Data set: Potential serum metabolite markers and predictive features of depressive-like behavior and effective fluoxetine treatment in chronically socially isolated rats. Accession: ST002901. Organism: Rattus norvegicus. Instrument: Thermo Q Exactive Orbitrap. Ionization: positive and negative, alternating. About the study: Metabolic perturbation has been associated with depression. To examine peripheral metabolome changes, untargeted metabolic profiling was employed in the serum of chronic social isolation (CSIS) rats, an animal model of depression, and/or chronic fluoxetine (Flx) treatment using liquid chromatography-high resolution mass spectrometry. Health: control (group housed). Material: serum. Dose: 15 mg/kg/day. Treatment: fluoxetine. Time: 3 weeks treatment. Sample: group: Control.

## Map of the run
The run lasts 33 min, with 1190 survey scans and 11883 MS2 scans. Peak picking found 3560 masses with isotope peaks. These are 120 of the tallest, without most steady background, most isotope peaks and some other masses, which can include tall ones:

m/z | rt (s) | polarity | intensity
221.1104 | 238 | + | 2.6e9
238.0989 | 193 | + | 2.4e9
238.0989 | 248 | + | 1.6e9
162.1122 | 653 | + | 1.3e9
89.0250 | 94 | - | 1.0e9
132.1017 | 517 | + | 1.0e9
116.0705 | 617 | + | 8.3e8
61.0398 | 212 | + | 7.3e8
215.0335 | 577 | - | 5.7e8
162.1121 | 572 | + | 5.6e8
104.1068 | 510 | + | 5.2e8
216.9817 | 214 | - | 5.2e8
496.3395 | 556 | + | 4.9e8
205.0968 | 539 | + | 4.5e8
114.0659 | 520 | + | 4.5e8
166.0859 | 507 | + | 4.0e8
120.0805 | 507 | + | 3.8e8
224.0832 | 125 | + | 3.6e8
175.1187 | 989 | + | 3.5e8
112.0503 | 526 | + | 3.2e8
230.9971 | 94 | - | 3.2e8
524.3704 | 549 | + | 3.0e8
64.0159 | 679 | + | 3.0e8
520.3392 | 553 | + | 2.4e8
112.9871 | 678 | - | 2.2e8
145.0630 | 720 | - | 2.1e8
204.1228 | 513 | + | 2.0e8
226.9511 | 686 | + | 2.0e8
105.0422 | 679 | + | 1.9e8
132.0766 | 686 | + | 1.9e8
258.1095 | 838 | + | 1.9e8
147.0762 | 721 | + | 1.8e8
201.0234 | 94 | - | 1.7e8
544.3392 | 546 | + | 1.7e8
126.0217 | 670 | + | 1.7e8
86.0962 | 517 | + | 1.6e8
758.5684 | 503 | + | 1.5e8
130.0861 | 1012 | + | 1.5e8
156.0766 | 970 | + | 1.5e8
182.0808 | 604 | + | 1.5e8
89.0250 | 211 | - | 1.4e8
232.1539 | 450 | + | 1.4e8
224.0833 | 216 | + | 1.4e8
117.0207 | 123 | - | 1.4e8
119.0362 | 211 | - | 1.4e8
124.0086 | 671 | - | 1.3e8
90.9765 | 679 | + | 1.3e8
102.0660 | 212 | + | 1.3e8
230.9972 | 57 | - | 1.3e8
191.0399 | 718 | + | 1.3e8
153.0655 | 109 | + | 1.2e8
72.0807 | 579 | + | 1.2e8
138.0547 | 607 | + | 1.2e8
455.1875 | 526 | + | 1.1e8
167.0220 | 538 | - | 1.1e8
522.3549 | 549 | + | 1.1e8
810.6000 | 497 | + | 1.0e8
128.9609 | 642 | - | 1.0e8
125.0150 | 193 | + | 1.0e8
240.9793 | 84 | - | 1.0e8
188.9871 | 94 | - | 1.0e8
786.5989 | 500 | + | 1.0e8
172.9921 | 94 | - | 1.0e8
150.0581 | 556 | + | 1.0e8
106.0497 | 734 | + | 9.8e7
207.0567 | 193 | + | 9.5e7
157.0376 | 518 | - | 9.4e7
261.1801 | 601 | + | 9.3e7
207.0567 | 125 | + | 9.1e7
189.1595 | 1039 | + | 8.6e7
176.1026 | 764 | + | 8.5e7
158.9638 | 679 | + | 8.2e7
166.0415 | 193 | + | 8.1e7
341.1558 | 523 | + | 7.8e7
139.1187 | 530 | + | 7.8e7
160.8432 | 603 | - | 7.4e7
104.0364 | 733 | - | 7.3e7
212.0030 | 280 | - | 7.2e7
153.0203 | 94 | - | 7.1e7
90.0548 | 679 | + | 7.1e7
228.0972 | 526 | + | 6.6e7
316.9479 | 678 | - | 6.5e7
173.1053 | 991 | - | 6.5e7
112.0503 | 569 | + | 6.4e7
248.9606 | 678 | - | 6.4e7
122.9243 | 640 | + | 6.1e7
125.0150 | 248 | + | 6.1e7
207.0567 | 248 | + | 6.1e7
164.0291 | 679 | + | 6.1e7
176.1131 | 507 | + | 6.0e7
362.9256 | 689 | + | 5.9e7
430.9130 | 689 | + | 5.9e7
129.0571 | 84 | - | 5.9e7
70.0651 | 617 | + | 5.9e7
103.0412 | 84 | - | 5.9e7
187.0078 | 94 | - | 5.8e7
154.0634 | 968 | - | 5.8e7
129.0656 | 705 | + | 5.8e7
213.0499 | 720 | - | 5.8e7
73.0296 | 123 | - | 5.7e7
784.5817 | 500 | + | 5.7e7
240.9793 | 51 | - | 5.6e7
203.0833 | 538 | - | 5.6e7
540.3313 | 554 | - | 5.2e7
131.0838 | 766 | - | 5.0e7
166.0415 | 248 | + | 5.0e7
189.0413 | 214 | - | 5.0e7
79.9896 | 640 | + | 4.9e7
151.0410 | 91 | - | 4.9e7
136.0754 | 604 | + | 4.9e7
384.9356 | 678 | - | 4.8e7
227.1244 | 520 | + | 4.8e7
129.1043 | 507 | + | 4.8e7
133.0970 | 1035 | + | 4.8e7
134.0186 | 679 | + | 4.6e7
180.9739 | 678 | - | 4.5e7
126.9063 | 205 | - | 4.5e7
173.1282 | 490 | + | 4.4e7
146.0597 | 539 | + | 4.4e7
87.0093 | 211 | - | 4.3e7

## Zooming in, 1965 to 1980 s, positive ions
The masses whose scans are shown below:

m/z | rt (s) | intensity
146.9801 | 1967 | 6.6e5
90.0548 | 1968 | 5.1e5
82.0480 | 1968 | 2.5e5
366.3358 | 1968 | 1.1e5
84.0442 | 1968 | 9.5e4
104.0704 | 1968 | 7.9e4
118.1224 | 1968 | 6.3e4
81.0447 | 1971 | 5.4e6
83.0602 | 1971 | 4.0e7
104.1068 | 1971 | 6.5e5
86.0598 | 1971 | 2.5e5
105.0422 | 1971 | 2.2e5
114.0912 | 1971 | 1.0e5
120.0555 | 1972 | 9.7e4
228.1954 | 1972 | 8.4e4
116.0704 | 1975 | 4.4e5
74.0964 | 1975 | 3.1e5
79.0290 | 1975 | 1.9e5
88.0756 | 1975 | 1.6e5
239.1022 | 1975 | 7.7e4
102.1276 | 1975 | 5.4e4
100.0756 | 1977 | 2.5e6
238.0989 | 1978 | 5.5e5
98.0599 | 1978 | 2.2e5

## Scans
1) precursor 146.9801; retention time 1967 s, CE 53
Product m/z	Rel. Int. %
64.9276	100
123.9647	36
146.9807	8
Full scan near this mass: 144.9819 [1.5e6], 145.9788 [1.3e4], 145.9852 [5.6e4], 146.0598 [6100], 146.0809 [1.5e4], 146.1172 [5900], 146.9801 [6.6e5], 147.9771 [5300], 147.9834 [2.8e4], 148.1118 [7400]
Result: Likely inorganic or metal-containing ion.

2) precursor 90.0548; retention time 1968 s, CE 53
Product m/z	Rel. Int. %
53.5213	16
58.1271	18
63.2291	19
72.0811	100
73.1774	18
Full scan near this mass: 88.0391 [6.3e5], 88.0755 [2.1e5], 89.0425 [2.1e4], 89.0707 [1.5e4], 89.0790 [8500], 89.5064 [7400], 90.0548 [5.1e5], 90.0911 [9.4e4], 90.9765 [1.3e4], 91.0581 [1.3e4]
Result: Ion formula C3H8NO2+; adduct and structure open. A better scan would help confirm this. Some main peaks are unassigned, so the spectrum may be mixed.

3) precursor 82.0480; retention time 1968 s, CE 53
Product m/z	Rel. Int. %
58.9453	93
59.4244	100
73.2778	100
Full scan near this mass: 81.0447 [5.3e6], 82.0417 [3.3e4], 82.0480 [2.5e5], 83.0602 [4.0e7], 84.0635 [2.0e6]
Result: Ion formula probably C4H5N2+. What was isolated is the M+1 isotope of that ion.

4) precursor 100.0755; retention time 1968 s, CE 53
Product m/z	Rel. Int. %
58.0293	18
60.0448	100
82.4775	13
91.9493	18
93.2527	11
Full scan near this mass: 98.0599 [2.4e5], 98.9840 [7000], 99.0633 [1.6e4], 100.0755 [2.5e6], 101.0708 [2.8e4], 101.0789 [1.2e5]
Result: Ion formula C5H10NO+; adduct and structure open.
Peak formulas, by exact mass:
- 60.0448 C2H6NO+ loss of C3H4
- 58.0293 C2H4NO+ loss of C3H6

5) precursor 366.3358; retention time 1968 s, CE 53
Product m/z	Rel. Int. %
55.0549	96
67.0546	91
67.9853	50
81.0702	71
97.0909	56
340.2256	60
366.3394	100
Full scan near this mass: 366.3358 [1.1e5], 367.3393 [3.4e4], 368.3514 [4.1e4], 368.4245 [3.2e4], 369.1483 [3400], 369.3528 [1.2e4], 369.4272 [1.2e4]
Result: Ion formula probably C23H44NO2+.
Peak formulas, by exact mass:
- 366.3394 C23H44NO2+ (precursor)
- 81.0702 C6H9+
- 67.0546 C5H7+
- 55.0549 C4H7+

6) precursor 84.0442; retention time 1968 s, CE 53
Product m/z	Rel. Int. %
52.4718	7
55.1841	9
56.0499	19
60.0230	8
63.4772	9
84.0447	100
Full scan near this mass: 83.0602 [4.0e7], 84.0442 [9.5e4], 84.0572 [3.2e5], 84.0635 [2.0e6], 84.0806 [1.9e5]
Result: C4H6NO+; most likely C4H5NO as [M+H]+. No structure assigned. The spectrum may be mixed.

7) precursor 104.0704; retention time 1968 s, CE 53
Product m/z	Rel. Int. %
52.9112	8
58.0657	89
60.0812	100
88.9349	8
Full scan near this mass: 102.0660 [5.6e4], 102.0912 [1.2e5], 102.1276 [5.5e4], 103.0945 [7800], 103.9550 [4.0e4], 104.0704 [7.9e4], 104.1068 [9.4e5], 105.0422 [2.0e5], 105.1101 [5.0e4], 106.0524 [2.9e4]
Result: C4H10NO2+; most likely C4H9NO2 as [M+H]+. No structure assigned.
Structure candidates for C4H9NO2 [M+H]+, most likely first:
- N-Ethylglycine, CCNCC(=O)O (0.33)
- Dimethylglycine, CN(C)CC(=O)O (0.10)
- 2-aminobutyric acid, CCC(N)C(=O)O (0.04)
- not listed (0.53)
Peak formulas, by exact mass:
- 60.0812 C3H10N+ loss of CO2
- 58.0657 C3H8N+ loss of CH2O2

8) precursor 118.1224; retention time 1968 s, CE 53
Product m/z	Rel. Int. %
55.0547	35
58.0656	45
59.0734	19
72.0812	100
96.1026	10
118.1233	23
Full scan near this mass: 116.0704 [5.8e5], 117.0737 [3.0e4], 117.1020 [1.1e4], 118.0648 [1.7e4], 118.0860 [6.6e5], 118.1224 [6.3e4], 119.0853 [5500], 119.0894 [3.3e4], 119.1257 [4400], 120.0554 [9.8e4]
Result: Ion formula C6H16NO+; adduct and structure open.
Structure candidates for C6H16NO [M]+, most likely first:
- 2-methylcholine, CC(O)C[N+](C)(C)C (0.10)
- not listed (0.90)
Peak formulas, by exact mass:
- 118.1233 C6H16NO+ (precursor)
- 72.0812 C4H10N+ loss of C2H6O
- 58.0656 C3H8N+ loss of C3H8O
- 55.0547 C4H7+

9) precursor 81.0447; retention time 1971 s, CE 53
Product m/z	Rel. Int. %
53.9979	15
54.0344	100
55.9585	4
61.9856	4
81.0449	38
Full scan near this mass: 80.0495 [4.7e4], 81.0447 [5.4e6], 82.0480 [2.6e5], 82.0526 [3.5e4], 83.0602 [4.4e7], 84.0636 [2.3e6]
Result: C4H5N2+; most likely C4H4N2 as [M+H]+. No structure assigned.
Structure candidates for C4H4N2 [M+H]+, most likely first:
- Pyrimidine, c1cncnc1 (0.37)
- Pyrazine, c1cnccn1 (0.16)
- Pyridazine, c1ccnnc1 (0.04)
- not listed (0.43)
Peak formulas, by exact mass:
- 81.0449 C4H5N2+ (precursor)
- 54.0344 C3H4N+ loss of HCN

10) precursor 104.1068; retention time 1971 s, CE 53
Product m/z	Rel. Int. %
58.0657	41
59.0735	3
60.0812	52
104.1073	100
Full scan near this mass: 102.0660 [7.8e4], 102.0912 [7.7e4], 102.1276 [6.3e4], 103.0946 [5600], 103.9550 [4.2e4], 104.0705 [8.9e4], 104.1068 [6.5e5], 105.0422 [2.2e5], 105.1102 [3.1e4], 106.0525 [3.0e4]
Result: C5H14NO, seen as [M]+; assigned to Choline, C[N+](C)(C)CCO. Class: Organonitrogen compounds.
Structure candidates for C5H14NO [M]+, most likely first:
- Choline, C[N+](C)(C)CCO (0.92)
- not listed (0.08)
Peak formulas, by exact mass:
- 104.1073 C5H14NO+ (precursor)
- 60.0812 C3H10N+ protonated trimethylamine
- 58.0657 C3H8N+ dimethyliminium

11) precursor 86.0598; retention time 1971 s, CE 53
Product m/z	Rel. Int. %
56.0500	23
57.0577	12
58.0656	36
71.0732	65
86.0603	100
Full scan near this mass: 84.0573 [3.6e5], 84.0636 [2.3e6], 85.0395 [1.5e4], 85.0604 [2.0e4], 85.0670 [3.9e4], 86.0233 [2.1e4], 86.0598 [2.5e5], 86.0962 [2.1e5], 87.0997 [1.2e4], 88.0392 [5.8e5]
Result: C4H8NO+; most likely C4H7NO as [M+H]+. No structure assigned.
Structure candidates for C4H7NO [M+H]+, most likely first:
- 2-Pyrrolidinone, OC1=NCCC1 (0.13)
- 1-(aziridin-1-yl)ethanone, CC(=O)N1CC1 (0.04)
- not listed (0.83)
Peak formulas, by exact mass:
- 86.0603 C4H8NO+ (precursor)
- 58.0656 C3H8N+ loss of CO
- 56.0500 C3H6N+ loss of CH2O

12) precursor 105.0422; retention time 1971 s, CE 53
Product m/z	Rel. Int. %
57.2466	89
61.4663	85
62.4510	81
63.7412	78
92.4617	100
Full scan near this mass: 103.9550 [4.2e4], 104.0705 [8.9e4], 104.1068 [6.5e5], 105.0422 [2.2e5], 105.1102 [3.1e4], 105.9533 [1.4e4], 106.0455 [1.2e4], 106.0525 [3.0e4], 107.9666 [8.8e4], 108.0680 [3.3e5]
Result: Ion formula C4H6N2Na+; adduct and structure open. This ion alone may not settle the call. Some main peaks are unassigned, so the spectrum may be mixed.

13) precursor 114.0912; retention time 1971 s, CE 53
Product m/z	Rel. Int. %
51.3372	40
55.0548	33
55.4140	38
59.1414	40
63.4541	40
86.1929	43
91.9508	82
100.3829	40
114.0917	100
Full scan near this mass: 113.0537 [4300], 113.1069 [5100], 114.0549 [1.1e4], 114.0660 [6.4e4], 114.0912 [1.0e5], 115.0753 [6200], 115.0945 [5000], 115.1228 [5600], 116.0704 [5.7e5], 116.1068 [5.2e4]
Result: Ion formula probably C6H12NO+. A better scan would help confirm this. Some main peaks are unassigned, so the spectrum may be mixed.

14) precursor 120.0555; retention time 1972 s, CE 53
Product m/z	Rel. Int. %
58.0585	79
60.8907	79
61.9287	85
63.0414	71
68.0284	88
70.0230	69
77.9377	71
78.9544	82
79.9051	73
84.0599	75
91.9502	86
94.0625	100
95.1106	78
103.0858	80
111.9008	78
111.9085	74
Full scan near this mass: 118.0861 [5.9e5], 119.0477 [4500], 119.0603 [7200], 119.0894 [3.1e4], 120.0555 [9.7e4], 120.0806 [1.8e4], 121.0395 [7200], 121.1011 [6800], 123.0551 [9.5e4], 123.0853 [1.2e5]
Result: Ion formula C6H6N3+; adduct and structure open. A better scan would help confirm this. Some main peaks are unassigned, so the spectrum may be mixed.

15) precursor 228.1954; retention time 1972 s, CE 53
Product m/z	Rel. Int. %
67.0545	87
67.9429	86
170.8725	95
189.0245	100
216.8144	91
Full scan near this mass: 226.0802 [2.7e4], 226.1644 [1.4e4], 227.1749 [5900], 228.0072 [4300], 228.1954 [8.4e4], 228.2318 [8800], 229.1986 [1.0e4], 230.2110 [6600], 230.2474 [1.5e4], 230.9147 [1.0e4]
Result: Ion formula probably C13H26NO2+. Some main peaks are unassigned, so the spectrum may be mixed.

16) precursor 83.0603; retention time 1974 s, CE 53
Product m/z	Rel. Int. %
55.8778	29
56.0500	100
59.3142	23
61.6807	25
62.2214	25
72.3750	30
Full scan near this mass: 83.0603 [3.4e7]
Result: Ion formula C4H7N2+; adduct and structure open. A better scan would help confirm this. Some main peaks are unassigned, so the spectrum may be mixed.

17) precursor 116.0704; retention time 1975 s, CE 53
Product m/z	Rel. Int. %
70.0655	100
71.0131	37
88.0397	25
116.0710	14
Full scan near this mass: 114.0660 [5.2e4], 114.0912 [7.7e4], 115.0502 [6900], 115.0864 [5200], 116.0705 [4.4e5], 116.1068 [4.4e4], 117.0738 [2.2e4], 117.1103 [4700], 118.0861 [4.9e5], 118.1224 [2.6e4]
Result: [M+H]+ of C5H9NO2; best candidate, uncertain: Proline, O=C(O)C1CCCN1. Class: Carboxylic acids and derivatives.
Structure candidates for C5H9NO2 [M+H]+, most likely first:
- Proline, O=C(O)C1CCCN1 (0.59)
- not listed (0.41)
Peak formulas, by exact mass:
- 116.0710 C5H10NO2+ (precursor)
- 88.0397 C3H6NO2+ loss of C2H4
- 71.0131 C3H3O2+ loss of C2H7N
- 70.0655 C4H8N+ loss of CH2O2

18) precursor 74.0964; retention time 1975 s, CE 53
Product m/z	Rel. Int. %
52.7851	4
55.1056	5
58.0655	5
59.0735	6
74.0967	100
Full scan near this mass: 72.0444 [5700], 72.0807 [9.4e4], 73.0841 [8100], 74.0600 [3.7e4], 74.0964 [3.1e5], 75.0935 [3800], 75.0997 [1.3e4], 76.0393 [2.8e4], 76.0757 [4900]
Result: Ion formula C4H12N+; adduct and structure open. Class: Organonitrogen compounds.
Peak formulas, by exact mass:
- 74.0967 C4H12N+ (precursor)
- 58.0655 C3H8N+ loss of CH4

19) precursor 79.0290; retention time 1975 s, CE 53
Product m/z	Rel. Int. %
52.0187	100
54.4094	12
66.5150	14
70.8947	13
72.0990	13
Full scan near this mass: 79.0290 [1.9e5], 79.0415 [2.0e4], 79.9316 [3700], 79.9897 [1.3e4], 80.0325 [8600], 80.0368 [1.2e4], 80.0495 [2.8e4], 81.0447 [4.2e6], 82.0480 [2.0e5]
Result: Ion formula C4H3N2+; adduct and structure open.
Structure candidates for C4H2N2 [M+H]+, most likely first:
- fumaronitrile, N#CC=CC#N (0.19)
- not listed (0.81)
Peak formulas, by exact mass:
- 52.0187 C3H2N+ loss of HCN

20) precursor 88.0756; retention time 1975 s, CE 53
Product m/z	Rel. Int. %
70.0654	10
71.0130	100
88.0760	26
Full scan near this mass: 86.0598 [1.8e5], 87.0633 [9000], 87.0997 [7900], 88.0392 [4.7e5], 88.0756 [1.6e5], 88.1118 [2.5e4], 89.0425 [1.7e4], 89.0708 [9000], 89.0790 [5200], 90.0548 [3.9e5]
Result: Ion formula C4H10NO+; adduct and structure open. Some main peaks are unassigned, so the spectrum may be mixed. The spectrum may be mixed.

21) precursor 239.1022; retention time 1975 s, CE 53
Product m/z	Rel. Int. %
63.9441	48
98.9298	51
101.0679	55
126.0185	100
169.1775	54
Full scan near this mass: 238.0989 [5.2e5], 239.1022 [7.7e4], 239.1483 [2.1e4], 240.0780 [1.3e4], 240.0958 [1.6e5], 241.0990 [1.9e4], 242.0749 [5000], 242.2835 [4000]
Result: Ion formula C13H17ClNO+; adduct and structure open. What was isolated is the M+1 isotope of that ion.

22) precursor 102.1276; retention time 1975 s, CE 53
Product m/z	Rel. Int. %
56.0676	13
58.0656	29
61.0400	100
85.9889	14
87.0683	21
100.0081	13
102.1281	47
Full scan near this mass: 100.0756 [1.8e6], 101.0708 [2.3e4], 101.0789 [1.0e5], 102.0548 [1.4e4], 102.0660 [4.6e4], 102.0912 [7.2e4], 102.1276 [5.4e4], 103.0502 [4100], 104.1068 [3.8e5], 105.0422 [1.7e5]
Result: C6H16N+; most likely C6H15N as [M+H]+. No structure assigned. Some main peaks are unassigned, so the spectrum may be mixed. The spectrum may be mixed.

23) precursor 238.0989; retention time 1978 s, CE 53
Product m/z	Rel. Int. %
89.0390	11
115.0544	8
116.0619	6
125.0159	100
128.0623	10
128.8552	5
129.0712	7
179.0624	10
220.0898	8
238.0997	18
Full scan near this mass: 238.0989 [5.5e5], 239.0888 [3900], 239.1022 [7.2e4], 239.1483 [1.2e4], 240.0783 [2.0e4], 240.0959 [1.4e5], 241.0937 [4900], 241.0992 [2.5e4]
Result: Ion formula C13H17ClNO+; adduct and structure open.
Peak formulas, by exact mass:
- 238.0997 C13H17ClNO+ (precursor)
- 220.0898 C13H15ClN+ loss of H2O
- 179.0624 C11H12Cl+ loss of C2H5NO
- 129.0712 C10H9+ loss of C3H8ClNO
- 128.0623 C10H8+•
- 125.0159 C7H6Cl+ loss of C6H11NO
- 115.0544 C9H7+ loss of C4H10ClNO
- 89.0390 C7H5+ loss of C6H12ClNO

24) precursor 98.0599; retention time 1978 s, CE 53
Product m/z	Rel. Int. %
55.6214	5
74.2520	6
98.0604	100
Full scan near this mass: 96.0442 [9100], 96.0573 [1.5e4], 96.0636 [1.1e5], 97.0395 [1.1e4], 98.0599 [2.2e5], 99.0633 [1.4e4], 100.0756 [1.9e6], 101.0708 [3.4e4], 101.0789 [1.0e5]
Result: Ion formula probably C5H8NO+. A better scan would help confirm this.

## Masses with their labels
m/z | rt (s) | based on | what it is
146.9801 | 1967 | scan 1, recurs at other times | probably an inorganic or metal-containing ion (perhaps background, or a peak's tail)
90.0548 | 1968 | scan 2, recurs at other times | probably C3H8NO2+ (the spectrum may be mixed) (perhaps background, or a peak's tail)
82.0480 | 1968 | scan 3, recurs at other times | perhaps an isotope peak of C4H5N2+ (perhaps background, or a peak's tail)
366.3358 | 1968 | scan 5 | tentatively C23H44NO2+
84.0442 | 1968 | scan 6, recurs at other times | probably C4H5NO [M+H]+ (the spectrum may be mixed) (perhaps background, or a peak's tail)
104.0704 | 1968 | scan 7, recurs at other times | probably C4H9NO2 [M+H]+ (perhaps background, or a peak's tail)
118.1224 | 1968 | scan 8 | C6H16NO+
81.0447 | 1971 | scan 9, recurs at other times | probably C4H4N2 [M+H]+ (perhaps background, or a peak's tail)
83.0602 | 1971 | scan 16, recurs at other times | probably C4H7N2+ (the spectrum may be mixed) (perhaps background, or a peak's tail)
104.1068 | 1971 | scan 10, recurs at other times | Choline, C5H14NO [M]+ (perhaps background, or a peak's tail)
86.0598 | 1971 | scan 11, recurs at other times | probably C4H7NO [M+H]+ (perhaps background, or a peak's tail)
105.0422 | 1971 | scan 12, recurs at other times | probably C4H6N2Na+ (the spectrum may be mixed) (perhaps background, or a peak's tail)
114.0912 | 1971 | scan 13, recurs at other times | tentatively C6H12NO+ (the spectrum may be mixed) (perhaps background, or a peak's tail)
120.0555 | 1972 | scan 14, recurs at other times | probably C6H6N3+ (the spectrum may be mixed) (perhaps background, or a peak's tail)
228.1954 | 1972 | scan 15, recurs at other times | tentatively C13H26NO2+ (the spectrum may be mixed) (perhaps background, or a peak's tail)
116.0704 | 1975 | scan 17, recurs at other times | tentatively Proline, C5H9NO2 [M+H]+ (perhaps background, or a peak's tail)
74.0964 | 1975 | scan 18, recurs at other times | C4H12N+ (perhaps background, or a peak's tail)
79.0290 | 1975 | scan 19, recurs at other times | C4H3N2+ (perhaps background, or a peak's tail)
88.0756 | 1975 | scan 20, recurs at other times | probably C4H10NO+ (the spectrum may be mixed) (perhaps background, or a peak's tail)
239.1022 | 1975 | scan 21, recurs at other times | perhaps an isotope peak of C13H17ClNO+ (perhaps background, or a peak's tail)
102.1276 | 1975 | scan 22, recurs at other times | probably C6H15N [M+H]+ (the spectrum may be mixed) (perhaps background, or a peak's tail)
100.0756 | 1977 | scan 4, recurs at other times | C5H10NO+ (perhaps background, or a peak's tail)
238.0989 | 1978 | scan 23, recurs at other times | C13H17ClNO+ (perhaps background, or a peak's tail)
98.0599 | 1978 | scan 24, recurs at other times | tentatively C5H8NO+ (perhaps background, or a peak's tail)